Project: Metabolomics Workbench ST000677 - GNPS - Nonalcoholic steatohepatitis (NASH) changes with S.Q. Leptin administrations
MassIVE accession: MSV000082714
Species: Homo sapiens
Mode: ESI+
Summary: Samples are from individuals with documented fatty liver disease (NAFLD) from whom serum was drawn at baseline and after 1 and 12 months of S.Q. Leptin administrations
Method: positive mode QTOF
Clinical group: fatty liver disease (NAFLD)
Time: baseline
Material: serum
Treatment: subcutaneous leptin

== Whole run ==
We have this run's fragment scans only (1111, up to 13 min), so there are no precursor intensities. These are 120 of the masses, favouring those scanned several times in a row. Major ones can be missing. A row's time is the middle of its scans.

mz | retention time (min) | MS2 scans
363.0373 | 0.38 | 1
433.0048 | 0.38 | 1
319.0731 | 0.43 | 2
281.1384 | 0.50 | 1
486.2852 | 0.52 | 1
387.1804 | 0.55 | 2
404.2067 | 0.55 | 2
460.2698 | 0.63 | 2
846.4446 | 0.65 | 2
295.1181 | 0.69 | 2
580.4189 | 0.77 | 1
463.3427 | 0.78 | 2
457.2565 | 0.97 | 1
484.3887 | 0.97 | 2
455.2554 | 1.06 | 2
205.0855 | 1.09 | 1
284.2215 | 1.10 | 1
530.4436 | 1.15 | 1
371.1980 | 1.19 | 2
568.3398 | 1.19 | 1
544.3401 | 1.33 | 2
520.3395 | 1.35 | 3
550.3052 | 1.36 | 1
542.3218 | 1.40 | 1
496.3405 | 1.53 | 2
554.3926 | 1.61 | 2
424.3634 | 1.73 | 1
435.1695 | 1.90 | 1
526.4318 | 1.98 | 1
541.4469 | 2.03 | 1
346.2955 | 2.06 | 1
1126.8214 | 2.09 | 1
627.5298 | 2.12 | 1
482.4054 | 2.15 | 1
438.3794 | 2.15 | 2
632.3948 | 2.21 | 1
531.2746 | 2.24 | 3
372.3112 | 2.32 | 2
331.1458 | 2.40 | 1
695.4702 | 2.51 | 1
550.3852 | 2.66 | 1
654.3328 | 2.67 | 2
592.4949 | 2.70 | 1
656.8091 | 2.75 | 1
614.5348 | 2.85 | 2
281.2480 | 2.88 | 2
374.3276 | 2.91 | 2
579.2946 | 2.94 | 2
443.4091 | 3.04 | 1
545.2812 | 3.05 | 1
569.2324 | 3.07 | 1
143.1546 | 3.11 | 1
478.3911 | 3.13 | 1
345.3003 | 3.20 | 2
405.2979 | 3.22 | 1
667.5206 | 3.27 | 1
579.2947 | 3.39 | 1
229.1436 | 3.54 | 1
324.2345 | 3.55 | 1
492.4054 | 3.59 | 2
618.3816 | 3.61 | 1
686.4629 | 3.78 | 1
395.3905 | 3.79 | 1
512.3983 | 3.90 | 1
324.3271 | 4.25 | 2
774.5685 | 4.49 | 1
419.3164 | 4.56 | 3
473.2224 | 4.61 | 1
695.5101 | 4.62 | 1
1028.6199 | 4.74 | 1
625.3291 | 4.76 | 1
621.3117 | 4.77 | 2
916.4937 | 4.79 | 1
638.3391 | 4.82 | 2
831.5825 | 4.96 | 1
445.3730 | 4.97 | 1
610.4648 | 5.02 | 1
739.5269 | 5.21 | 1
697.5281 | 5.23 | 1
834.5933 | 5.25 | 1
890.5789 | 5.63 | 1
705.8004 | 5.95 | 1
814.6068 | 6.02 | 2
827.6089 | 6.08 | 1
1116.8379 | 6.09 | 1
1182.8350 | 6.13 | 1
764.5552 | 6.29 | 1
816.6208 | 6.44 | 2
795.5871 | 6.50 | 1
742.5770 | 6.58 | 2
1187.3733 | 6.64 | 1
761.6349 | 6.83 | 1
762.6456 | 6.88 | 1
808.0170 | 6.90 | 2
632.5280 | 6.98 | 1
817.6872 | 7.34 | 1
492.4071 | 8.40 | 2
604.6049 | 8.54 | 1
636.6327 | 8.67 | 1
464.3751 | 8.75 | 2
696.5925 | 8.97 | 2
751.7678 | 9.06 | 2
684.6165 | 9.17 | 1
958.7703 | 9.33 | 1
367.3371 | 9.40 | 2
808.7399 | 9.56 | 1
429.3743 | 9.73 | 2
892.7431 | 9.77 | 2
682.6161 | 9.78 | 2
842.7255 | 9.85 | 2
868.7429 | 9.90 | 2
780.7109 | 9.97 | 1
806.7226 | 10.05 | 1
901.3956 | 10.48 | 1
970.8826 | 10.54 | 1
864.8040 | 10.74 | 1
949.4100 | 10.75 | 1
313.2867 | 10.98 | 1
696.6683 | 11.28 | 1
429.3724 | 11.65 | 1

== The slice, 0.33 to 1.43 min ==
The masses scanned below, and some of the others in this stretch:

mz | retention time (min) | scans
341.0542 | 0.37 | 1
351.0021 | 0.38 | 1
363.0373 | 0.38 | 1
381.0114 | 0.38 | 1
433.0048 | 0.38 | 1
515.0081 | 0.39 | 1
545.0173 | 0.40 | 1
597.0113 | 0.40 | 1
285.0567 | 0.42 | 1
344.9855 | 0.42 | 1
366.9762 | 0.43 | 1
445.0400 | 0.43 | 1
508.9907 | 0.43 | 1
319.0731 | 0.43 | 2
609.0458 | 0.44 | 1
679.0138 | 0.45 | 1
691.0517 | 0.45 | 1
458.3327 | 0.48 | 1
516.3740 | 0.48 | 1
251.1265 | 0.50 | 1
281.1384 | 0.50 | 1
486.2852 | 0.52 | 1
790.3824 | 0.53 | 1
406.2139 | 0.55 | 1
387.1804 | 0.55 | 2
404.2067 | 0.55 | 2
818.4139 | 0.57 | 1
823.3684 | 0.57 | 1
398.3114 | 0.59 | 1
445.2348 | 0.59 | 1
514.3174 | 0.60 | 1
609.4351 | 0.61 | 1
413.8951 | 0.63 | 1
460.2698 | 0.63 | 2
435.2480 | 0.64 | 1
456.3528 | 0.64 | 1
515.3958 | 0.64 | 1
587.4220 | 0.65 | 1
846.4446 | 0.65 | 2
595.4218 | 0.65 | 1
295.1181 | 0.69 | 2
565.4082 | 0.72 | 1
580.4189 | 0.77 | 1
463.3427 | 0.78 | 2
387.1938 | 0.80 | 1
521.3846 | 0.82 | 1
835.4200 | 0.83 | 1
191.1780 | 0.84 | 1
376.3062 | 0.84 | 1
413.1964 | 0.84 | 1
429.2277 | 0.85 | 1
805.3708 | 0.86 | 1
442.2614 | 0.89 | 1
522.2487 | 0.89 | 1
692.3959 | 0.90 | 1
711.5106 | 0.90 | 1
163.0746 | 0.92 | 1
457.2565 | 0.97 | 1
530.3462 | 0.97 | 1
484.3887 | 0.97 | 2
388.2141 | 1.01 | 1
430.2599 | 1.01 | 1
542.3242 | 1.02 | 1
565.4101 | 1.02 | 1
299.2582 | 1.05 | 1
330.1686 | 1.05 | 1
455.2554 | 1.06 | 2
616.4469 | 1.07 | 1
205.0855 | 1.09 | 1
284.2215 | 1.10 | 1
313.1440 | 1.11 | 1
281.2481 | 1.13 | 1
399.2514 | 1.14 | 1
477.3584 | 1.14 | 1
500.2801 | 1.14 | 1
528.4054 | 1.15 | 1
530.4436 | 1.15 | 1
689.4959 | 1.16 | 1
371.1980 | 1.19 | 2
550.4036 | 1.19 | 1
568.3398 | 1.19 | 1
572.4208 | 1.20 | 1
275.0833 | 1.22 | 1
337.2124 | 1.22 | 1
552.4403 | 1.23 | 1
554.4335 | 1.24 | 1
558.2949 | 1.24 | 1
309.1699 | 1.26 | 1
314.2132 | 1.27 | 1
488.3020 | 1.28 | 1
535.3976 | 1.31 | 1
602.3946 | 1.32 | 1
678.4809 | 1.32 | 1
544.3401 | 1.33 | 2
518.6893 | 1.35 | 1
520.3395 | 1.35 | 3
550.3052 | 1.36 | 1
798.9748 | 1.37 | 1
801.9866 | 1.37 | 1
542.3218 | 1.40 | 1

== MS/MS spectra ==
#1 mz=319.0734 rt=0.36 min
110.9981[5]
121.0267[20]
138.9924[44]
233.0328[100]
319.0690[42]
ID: Composition C17H16ClO4+; not identified further. A better scan would help confirm this. Some main peaks are unassigned, so the spectrum may be mixed.

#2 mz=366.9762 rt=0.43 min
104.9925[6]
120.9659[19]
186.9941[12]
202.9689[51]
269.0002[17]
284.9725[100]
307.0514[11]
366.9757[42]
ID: Likely inorganic or metal-containing ion.

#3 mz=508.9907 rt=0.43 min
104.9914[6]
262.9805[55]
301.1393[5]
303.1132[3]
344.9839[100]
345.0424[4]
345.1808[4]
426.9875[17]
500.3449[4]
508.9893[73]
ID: Likely inorganic or metal-containing ion.

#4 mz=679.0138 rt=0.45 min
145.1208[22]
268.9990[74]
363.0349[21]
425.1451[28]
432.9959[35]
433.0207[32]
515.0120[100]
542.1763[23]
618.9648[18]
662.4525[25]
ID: Likely salt cluster ion: C16H24O16Na9+. A better scan would help confirm this.

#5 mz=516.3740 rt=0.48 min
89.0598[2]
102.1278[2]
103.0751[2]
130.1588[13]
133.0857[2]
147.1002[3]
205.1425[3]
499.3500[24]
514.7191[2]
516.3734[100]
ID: Best ion formula, uncertain: C24H54NO10+. This spectrum alone may not be enough to confirm it.
Peak formulas, by exact mass:
m/z 516.3734 C24H54NO10+ precursor
m/z 499.3500 C24H51O10+
m/z 205.1425 C10H21O4+
m/z 147.1002 C7H15O3+
m/z 133.0857 C6H13O3+
m/z 103.0751 C5H11O2+
m/z 89.0598 C4H9O2+

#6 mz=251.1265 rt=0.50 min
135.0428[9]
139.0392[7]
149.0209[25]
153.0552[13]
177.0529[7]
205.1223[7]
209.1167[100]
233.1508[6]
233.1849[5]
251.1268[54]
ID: C14H19O4+; most likely C14H18O4 as [M+H]+. No structure assigned.
Peak formulas, by exact mass:
m/z 251.1268 C14H19O4+ precursor
m/z 209.1167 C12H17O3+
m/z 205.1223 C13H17O2+
m/z 153.0552 C8H9O3+
m/z 139.0392 C7H7O3+
m/z 135.0428 C8H7O2+

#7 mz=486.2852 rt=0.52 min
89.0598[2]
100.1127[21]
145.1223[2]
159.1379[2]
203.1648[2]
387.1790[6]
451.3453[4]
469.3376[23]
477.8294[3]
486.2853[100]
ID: Small ions: 100.1127 C6H14N+, 89.0598 C4H9O2+.

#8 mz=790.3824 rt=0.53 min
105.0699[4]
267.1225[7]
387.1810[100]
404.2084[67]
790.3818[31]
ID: C44H56NO12+; most likely C22H26O6 as [2M+NH4]+. No structure assigned. Another ion of the same compound would help confirm this.
Peak formulas, by exact mass:
m/z 790.3818 C44H56NO12+ precursor
m/z 404.2084 C22H30NO6+
m/z 387.1810 C22H27O6+
m/z 267.1225 C14H19O5+

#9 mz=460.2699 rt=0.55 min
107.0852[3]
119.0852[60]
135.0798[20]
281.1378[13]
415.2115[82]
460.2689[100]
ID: Best ion formula, uncertain: C26H38NO6+.
Peak formulas, by exact mass:
m/z 460.2689 C26H38NO6+ precursor
m/z 415.2115 C24H31O6+
m/z 281.1378 C15H21O5+
m/z 135.0798 C9H11O+
m/z 119.0852 C9H11+

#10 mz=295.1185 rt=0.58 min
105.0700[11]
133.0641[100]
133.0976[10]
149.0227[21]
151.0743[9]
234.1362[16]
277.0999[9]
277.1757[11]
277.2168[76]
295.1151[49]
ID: Mass differences fit C6H10O5 to 133.0641. Small ions: 105.0700 C8H9+.

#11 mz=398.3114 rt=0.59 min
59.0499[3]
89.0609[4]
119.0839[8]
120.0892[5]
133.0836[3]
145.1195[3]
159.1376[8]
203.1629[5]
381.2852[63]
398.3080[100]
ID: C19H44NO7+; most likely C19H40O7 as [M+NH4]+. No structure assigned.
Peak formulas, by exact mass:
m/z 398.3080 C19H44NO7+ precursor
m/z 381.2852 C19H41O7+
m/z 203.1629 C11H23O3+
m/z 159.1376 C9H19O2+
m/z 89.0609 C4H9O2+
m/z 59.0499 C3H7O+
Chance of each structure for C19H40O7 [M+NH4]+:
CCCCOCCOCCOCCOCCOCCOCCOCCC (0.11)
CCCCCCOCCOCCOCCOCCOCCOCCOC (0.09)
not listed (0.80)

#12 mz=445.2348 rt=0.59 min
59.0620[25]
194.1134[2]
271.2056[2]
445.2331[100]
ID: Composition C24H33N2O6+; not identified further. Another ion of the same compound would help confirm this.

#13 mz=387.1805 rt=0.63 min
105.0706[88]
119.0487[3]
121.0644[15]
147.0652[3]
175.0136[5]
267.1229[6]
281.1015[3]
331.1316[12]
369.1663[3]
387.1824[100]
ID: Elutes with scan 8, and together they fit one molecule, C22H26O6, as [2M+NH4]+ there and [M+H]+ here. Tentatively Cc1ccc(C2OC3COC(c4ccc(C)cc4)OC3C(C(O)CO)O2)cc1 (C22H26O6, [M+H]+).
Peak formulas, by exact mass:
m/z 387.1824 C22H27O6+ precursor
m/z 267.1229 C14H19O5+
m/z 121.0644 C8H9O+
m/z 105.0706 C8H9+
Chance of each structure for C22H26O6 [M+H]+:
Cc1ccc(C2OC3COC(c4ccc(C)cc4)OC3C(C(O)CO)O2)cc1 (0.51)
Cc1ccc(C2OCC(C(O)C(O)C3COC(c4ccc(C)cc4)O3)O2)cc1 (0.05)
not listed (0.44)

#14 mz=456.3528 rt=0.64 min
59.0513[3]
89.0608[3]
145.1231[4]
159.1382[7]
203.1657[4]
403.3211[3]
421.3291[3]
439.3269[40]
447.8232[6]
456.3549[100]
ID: Mass differences fit NH3 to 439.3269. Ranked ion formulas (unconfirmed): C26H50NO3S+ 0.82. If right, neutral C26H49NO3S, [M+H]+. Assuming C26H50NO3S+: peaks explained: 439.3269 C26H47O3S+, 403.3211 C23H47O3S+, 203.1657 C11H23O3+, 159.1382 C9H19O2+, 145.1231 C8H17O2+.

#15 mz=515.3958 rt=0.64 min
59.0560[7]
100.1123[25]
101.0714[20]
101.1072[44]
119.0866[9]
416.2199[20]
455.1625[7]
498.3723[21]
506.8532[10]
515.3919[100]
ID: Small ions: 119.0866 C9H11+, 101.1072 C5H13N2+, 101.0714 C4H9N2O+, 100.1123 C6H14N+. Ranked ion formulas (unconfirmed): C30H51N4O3+ 0.24.

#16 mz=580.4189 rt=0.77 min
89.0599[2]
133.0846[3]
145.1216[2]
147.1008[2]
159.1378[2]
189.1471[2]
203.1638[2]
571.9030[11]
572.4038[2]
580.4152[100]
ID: Small ions: 89.0599 C4H9O2+. Possible markers: 89.0599 (polyethylene glycol unit).

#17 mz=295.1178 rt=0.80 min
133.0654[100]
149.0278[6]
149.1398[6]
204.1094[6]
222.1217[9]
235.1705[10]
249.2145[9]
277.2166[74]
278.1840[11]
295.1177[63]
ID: Mass differences fit C6H10O5 to 133.0654. Small ions: 149.1398 C5H17N4O+.

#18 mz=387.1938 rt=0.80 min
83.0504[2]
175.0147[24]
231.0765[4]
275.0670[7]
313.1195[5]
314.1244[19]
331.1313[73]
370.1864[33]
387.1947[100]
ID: Best ion formula, uncertain: C21H27N2O5+. Another ion of the same compound would help confirm this.
Peak formulas, by exact mass:
m/z 387.1947 C21H27N2O5+ precursor
m/z 331.1313 C17H19N2O5+
m/z 313.1195 C17H17N2O4+
m/z 275.0670 C13H11N2O5+
m/z 231.0765 C12H11N2O3+

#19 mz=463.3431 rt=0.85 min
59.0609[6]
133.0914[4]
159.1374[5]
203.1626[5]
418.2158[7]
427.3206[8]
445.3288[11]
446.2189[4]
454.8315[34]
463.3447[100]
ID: Mass differences fit H2O to 445.3288, 2 H2O to 427.3206. Small ions: 59.0609 C2H7N2+.

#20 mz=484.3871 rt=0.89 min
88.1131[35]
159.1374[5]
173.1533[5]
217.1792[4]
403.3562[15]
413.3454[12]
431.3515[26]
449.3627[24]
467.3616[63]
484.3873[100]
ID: Mass differences fit NH3 to 467.3616. Small ions: 88.1131 C5H14N+. Ranked ion formulas (unconfirmed): C30H50N3O2+ 0.46.

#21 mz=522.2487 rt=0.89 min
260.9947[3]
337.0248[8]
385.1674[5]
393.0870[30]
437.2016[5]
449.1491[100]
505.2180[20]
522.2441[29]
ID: Mass differences fit NH3 to 505.2180. Ranked ion formulas (unconfirmed): C30H36NO7+ 0.17.

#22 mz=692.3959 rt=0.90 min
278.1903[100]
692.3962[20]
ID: Ranked ion formulas (unconfirmed): C44H54NO6+ 0.09.

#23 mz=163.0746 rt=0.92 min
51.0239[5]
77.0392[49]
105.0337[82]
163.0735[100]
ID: Ranked ion formulas (unconfirmed): C10H11O2+ 0.58. Assuming C10H11O2+: fragments: 105.0337 C7H5O+, 77.0392 C6H5+, 51.0239 C4H3+.

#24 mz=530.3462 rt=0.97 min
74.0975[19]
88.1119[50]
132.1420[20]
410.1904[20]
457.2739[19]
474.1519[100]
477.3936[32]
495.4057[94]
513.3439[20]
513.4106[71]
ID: Small ions: 88.1119 C5H14N+, 74.0975 C4H12N+.

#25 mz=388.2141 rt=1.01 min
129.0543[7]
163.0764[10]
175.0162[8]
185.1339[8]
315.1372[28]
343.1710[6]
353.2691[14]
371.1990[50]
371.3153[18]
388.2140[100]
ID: Mass differences fit C8H13NO5 to 185.1339.

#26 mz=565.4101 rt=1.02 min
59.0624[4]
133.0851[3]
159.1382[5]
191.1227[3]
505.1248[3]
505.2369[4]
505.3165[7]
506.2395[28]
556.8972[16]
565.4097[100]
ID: No confident match or formula.

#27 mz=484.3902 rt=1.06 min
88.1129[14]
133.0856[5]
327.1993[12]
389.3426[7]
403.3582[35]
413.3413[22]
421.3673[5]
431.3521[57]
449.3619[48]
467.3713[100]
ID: Best ion formula, uncertain: C24H54NO8+. This spectrum alone may not be enough to confirm it. Some main peaks are unassigned, so the spectrum may be mixed.

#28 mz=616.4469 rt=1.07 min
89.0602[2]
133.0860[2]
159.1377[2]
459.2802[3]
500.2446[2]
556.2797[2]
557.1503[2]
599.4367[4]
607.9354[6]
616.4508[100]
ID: Small ions: 89.0602 C4H9O2+. Possible markers: 89.0602 (polyethylene glycol unit).

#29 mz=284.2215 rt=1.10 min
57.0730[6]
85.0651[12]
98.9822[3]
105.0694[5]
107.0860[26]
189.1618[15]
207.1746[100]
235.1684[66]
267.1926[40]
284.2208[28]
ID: Tentatively Juvabione, COC(=O)C1=CCC(C(C)CC(=O)CC(C)C)CC1 (C16H26O3, [M+NH4]+). Class: Prenol lipids.
Peak formulas, by exact mass:
m/z 284.2208 C16H30NO3+ precursor
m/z 235.1684 C15H23O2+
m/z 207.1746 C14H23O+
m/z 107.0860 C8H11+
m/z 105.0694 C8H9+
m/z 85.0651 C5H9O+
Chance of each structure for C16H26O3 [M+NH4]+:
Juvabione, COC(=O)C1=CCC(C(C)CC(=O)CC(C)C)CC1 (0.51)
not listed (0.49)

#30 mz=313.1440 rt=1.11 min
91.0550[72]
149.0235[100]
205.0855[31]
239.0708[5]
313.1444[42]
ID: Composition C19H21O4+; not identified further. Class: Benzene and substituted derivatives.
Peak formulas, by exact mass:
m/z 313.1444 C19H21O4+ precursor
m/z 239.0708 C15H11O3+
m/z 205.0855 C12H13O3+
m/z 149.0235 C8H5O3+
m/z 91.0550 C7H7+

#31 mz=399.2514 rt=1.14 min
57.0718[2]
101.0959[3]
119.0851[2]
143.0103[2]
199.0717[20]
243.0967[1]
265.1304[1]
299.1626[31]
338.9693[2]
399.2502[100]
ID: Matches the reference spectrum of Tri(butoxyethyl)phosphate. Formula C18H39O7P, ion [M+H]+, structure CCCCOCCOP(=O)(OCCOCCCC)OCCOCCCC. The spectrum does not separate it from CCCCOC(C)OP(=O)(OC(C)OCCCC)OC(C)OCCCC.
Peak formulas, by exact mass:
m/z 399.2502 C18H40O7P+ precursor
m/z 299.1626 C12H28O6P+
m/z 199.0717 C6H16O5P+
m/z 143.0103 C2H8O5P+
m/z 101.0959 C6H13O+

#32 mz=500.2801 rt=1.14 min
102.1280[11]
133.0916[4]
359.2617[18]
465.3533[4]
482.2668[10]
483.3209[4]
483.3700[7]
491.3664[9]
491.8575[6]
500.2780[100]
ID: Level 3: LPE 20:5 | C25H42NO7P | [M+H]+. The chain is known only by its carbons and double bonds.
Peak formulas, by exact mass:
m/z 500.2780 C25H43NO7P+ precursor
m/z 482.2668 C25H41NO6P+
m/z 102.1280 C6H16N+

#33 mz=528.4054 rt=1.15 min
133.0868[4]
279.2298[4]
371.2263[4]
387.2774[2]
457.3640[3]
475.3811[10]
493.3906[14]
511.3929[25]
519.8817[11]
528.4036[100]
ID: Unassigned.

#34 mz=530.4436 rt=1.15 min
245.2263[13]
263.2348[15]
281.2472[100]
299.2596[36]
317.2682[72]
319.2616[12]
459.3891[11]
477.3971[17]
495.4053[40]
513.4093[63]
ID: C30H60NO6+; most likely C30H56O6 as [M+NH4]+. No structure assigned.
Peak formulas, by exact mass:
m/z 495.4053 C30H55O5+
m/z 477.3971 C30H53O4+
m/z 317.2682 C18H37O4+
m/z 299.2596 C18H35O3+
m/z 281.2472 C18H33O2+
m/z 263.2348 C18H31O+
m/z 245.2263 C18H29+

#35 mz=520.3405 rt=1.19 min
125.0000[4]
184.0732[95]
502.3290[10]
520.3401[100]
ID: C26H51NO7P+; most likely C26H50NO7P as [M+H]+. No structure assigned. Class: Glycerophospholipids.
Peak formulas, by exact mass:
m/z 520.3401 C26H51NO7P+ precursor
m/z 502.3290 C26H49NO6P+
m/z 184.0732 C5H15NO4P+

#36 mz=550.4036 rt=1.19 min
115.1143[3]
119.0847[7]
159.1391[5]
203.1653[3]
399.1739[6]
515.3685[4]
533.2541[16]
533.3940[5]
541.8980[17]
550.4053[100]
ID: Small ions: 159.1391 C9H19O2+.

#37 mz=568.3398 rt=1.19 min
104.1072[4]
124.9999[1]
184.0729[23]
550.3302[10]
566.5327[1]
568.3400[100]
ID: Lipid: LPC 22:6 (C30H50NO7P, [M+H]+). The chain is known only by its carbons and double bonds.
Peak formulas, by exact mass:
m/z 568.3400 C30H51NO7P+ precursor
m/z 550.3302 C30H49NO6P+
m/z 184.0729 C5H15NO4P+
m/z 104.1072 C5H14NO+

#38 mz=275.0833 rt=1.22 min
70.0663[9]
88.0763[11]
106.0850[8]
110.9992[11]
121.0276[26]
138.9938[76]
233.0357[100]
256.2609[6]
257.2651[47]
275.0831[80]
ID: C16H16ClO2+; most likely C16H15ClO2 as [M+H]+. No structure assigned.
Peak formulas, by exact mass:
m/z 275.0831 C16H16ClO2+ precursor
m/z 233.0357 C13H10ClO2+
m/z 138.9938 C7H4ClO+
m/z 121.0276 C7H5O2+
m/z 110.9992 C6H4Cl+

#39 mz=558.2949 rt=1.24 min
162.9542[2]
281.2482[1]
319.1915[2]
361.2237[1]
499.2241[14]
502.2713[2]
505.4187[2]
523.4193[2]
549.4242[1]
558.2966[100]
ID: Tentatively the lipid LPC 18:2 (C26H50NO7P, [M+K]+). Another ion of the same compound would help confirm this.
Peak formulas, by exact mass:
m/z 558.2966 C26H50KNO7P+ precursor
m/z 502.2713 C23H46KNO6P+
m/z 499.2241 C23H41KO7P+
m/z 281.2482 C18H33O2+
m/z 162.9542 C2H5KO4P+

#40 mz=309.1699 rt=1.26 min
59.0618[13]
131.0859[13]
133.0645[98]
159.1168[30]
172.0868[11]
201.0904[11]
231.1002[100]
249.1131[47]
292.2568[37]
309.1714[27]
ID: C17H25O5+; most likely C17H24O5 as [M+H]+. No structure assigned.
Peak formulas, by exact mass:
m/z 309.1714 C17H25O5+ precursor
m/z 249.1131 C14H17O4+
m/z 231.1002 C14H15O3+
m/z 159.1168 C12H15+
m/z 133.0645 C9H9O+
m/z 131.0859 C10H11+

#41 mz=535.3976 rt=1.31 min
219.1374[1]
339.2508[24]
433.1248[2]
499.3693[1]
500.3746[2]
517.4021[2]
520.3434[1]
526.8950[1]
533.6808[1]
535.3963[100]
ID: C30H56NaO6+; most likely C30H56O6 as [M+Na]+. No structure assigned. Another ion of the same compound would help confirm this.

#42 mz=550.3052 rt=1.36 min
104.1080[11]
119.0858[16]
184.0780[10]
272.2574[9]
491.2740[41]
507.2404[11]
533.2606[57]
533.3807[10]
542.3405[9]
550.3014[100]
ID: Small ions: 119.0858 C9H11+, 104.1080 C5H14NO+. Possible markers: 104.1080 (choline).

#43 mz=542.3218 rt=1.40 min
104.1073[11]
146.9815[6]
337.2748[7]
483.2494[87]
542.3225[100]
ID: This mass peaks at the same time as that of scan 35, and together they fit one molecule, C26H50NO7P, as [M+H]+ there and [M+Na]+ here. That would make the ion C26H50NNaO7P+.
Peak formulas, by exact mass:
m/z 542.3225 C26H50NNaO7P+ precursor
m/z 483.2494 C23H41NaO7P+
m/z 337.2748 C21H37O3+
m/z 146.9815 C2H5NaO4P+
m/z 104.1073 C5H14NO+

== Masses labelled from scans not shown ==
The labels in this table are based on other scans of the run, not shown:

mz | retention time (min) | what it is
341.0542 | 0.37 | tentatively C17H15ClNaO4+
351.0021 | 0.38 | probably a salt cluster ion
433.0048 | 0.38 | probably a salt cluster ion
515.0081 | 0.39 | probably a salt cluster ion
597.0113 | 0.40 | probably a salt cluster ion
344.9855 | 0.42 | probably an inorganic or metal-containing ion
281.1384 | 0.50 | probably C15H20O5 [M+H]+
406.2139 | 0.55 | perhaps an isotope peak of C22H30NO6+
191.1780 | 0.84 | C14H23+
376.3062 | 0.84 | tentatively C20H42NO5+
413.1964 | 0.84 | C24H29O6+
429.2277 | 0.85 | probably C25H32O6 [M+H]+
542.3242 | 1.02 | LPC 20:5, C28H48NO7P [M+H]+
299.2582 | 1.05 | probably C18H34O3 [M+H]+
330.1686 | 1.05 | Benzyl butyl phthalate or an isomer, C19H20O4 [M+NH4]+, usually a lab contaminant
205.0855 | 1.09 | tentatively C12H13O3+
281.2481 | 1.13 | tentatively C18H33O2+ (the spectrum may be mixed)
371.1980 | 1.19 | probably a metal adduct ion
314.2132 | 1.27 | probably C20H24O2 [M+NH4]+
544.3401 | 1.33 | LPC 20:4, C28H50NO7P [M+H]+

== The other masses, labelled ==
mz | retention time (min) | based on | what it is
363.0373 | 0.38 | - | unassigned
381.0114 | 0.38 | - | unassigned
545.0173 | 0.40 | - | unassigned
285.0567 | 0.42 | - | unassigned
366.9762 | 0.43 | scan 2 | probably an inorganic or metal-containing ion
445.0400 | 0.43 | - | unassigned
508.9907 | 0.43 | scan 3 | probably an inorganic or metal-containing ion
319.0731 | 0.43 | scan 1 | probably C17H16ClO4+ (the spectrum may be mixed)
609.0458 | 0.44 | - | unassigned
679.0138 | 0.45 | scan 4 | probably a salt cluster ion
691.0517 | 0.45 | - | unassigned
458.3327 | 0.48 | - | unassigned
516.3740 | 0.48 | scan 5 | tentatively C24H54NO10+
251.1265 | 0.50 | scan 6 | probably C14H18O4 [M+H]+
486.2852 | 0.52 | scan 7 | unassigned
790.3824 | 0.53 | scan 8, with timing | probably [2M+NH4]+ of the molecule that gives 387.1804 (C22H26O6)
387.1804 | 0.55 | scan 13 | tentatively Cc1ccc(C2OC3COC(c4ccc(C)cc4)OC3C(C(O)CO)O2)cc1, C22H26O6 [M+H]+
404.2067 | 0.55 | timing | probably [M+NH4]+ of the molecule that gives 387.1804 (C22H26O6)
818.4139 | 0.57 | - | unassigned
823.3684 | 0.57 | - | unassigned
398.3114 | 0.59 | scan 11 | probably C19H40O7 [M+NH4]+
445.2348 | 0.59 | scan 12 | probably C24H33N2O6+
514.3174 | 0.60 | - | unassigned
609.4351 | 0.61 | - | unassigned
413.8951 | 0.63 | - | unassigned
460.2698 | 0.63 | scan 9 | tentatively C26H38NO6+
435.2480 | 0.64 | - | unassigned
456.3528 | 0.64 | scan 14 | unassigned
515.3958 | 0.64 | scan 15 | unassigned
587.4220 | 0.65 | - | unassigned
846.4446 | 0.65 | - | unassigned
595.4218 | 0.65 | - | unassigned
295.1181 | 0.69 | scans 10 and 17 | unassigned
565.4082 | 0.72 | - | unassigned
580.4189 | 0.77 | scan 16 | unassigned
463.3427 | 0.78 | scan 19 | unassigned
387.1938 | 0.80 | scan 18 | tentatively C21H27N2O5+
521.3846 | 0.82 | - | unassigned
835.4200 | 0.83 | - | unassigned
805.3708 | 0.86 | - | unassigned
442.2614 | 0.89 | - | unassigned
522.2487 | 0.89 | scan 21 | unassigned
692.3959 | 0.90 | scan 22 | unassigned
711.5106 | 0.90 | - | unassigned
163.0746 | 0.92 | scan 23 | unassigned
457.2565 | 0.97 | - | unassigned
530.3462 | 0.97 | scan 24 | unassigned
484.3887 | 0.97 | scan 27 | tentatively C24H54NO8+ (the spectrum may be mixed)
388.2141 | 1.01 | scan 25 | unassigned
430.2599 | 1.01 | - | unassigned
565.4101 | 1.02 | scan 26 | unassigned
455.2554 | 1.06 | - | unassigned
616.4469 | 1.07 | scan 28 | unassigned
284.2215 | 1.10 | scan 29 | tentatively Juvabione, C16H26O3 [M+NH4]+
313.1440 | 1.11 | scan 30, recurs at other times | C19H21O4+ (perhaps background, or a peak's tail)
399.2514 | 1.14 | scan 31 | putatively Tri(butoxyethyl)phosphate or an isomer, C18H39O7P [M+H]+, usually a lab contaminant
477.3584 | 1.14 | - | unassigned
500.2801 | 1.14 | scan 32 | LPE 20:5, C25H42NO7P [M+H]+
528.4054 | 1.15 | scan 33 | unassigned
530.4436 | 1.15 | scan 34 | probably C30H56O6 [M+NH4]+
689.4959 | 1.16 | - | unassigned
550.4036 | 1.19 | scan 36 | unassigned
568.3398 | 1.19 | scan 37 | LPC 22:6, C30H50NO7P [M+H]+
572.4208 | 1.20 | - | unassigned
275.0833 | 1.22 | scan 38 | probably C16H15ClO2 [M+H]+
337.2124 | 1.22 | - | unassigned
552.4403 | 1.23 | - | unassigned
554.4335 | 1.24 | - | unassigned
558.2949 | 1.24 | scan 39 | tentatively LPC 18:2, C26H50NO7P [M+K]+
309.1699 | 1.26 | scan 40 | probably C17H24O5 [M+H]+
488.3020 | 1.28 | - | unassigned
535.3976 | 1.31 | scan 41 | probably C30H56O6 [M+Na]+
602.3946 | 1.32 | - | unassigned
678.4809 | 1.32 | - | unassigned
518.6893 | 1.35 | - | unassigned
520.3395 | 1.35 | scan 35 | probably C26H50NO7P [M+H]+
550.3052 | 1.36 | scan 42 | unassigned
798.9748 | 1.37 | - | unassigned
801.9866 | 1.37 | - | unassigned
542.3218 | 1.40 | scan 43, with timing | probably [M+Na]+ of the molecule that gives 520.3395 (C26H50NO7P)

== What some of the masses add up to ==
- At 0.55 min, 3 masses probably come from one molecule, tentatively Cc1ccc(C2OC3COC(c4ccc(C)cc4)OC3C(C(O)CO)O2)cc1 (C22H26O6): 387.1804 [M+H]+, 404.2067 [M+NH4]+ and 790.3824 [2M+NH4]+.
- At 1.35 min, 2 masses probably come from one molecule, C26H50NO7P: 520.3395 [M+H]+ and 542.3218 [M+Na]+.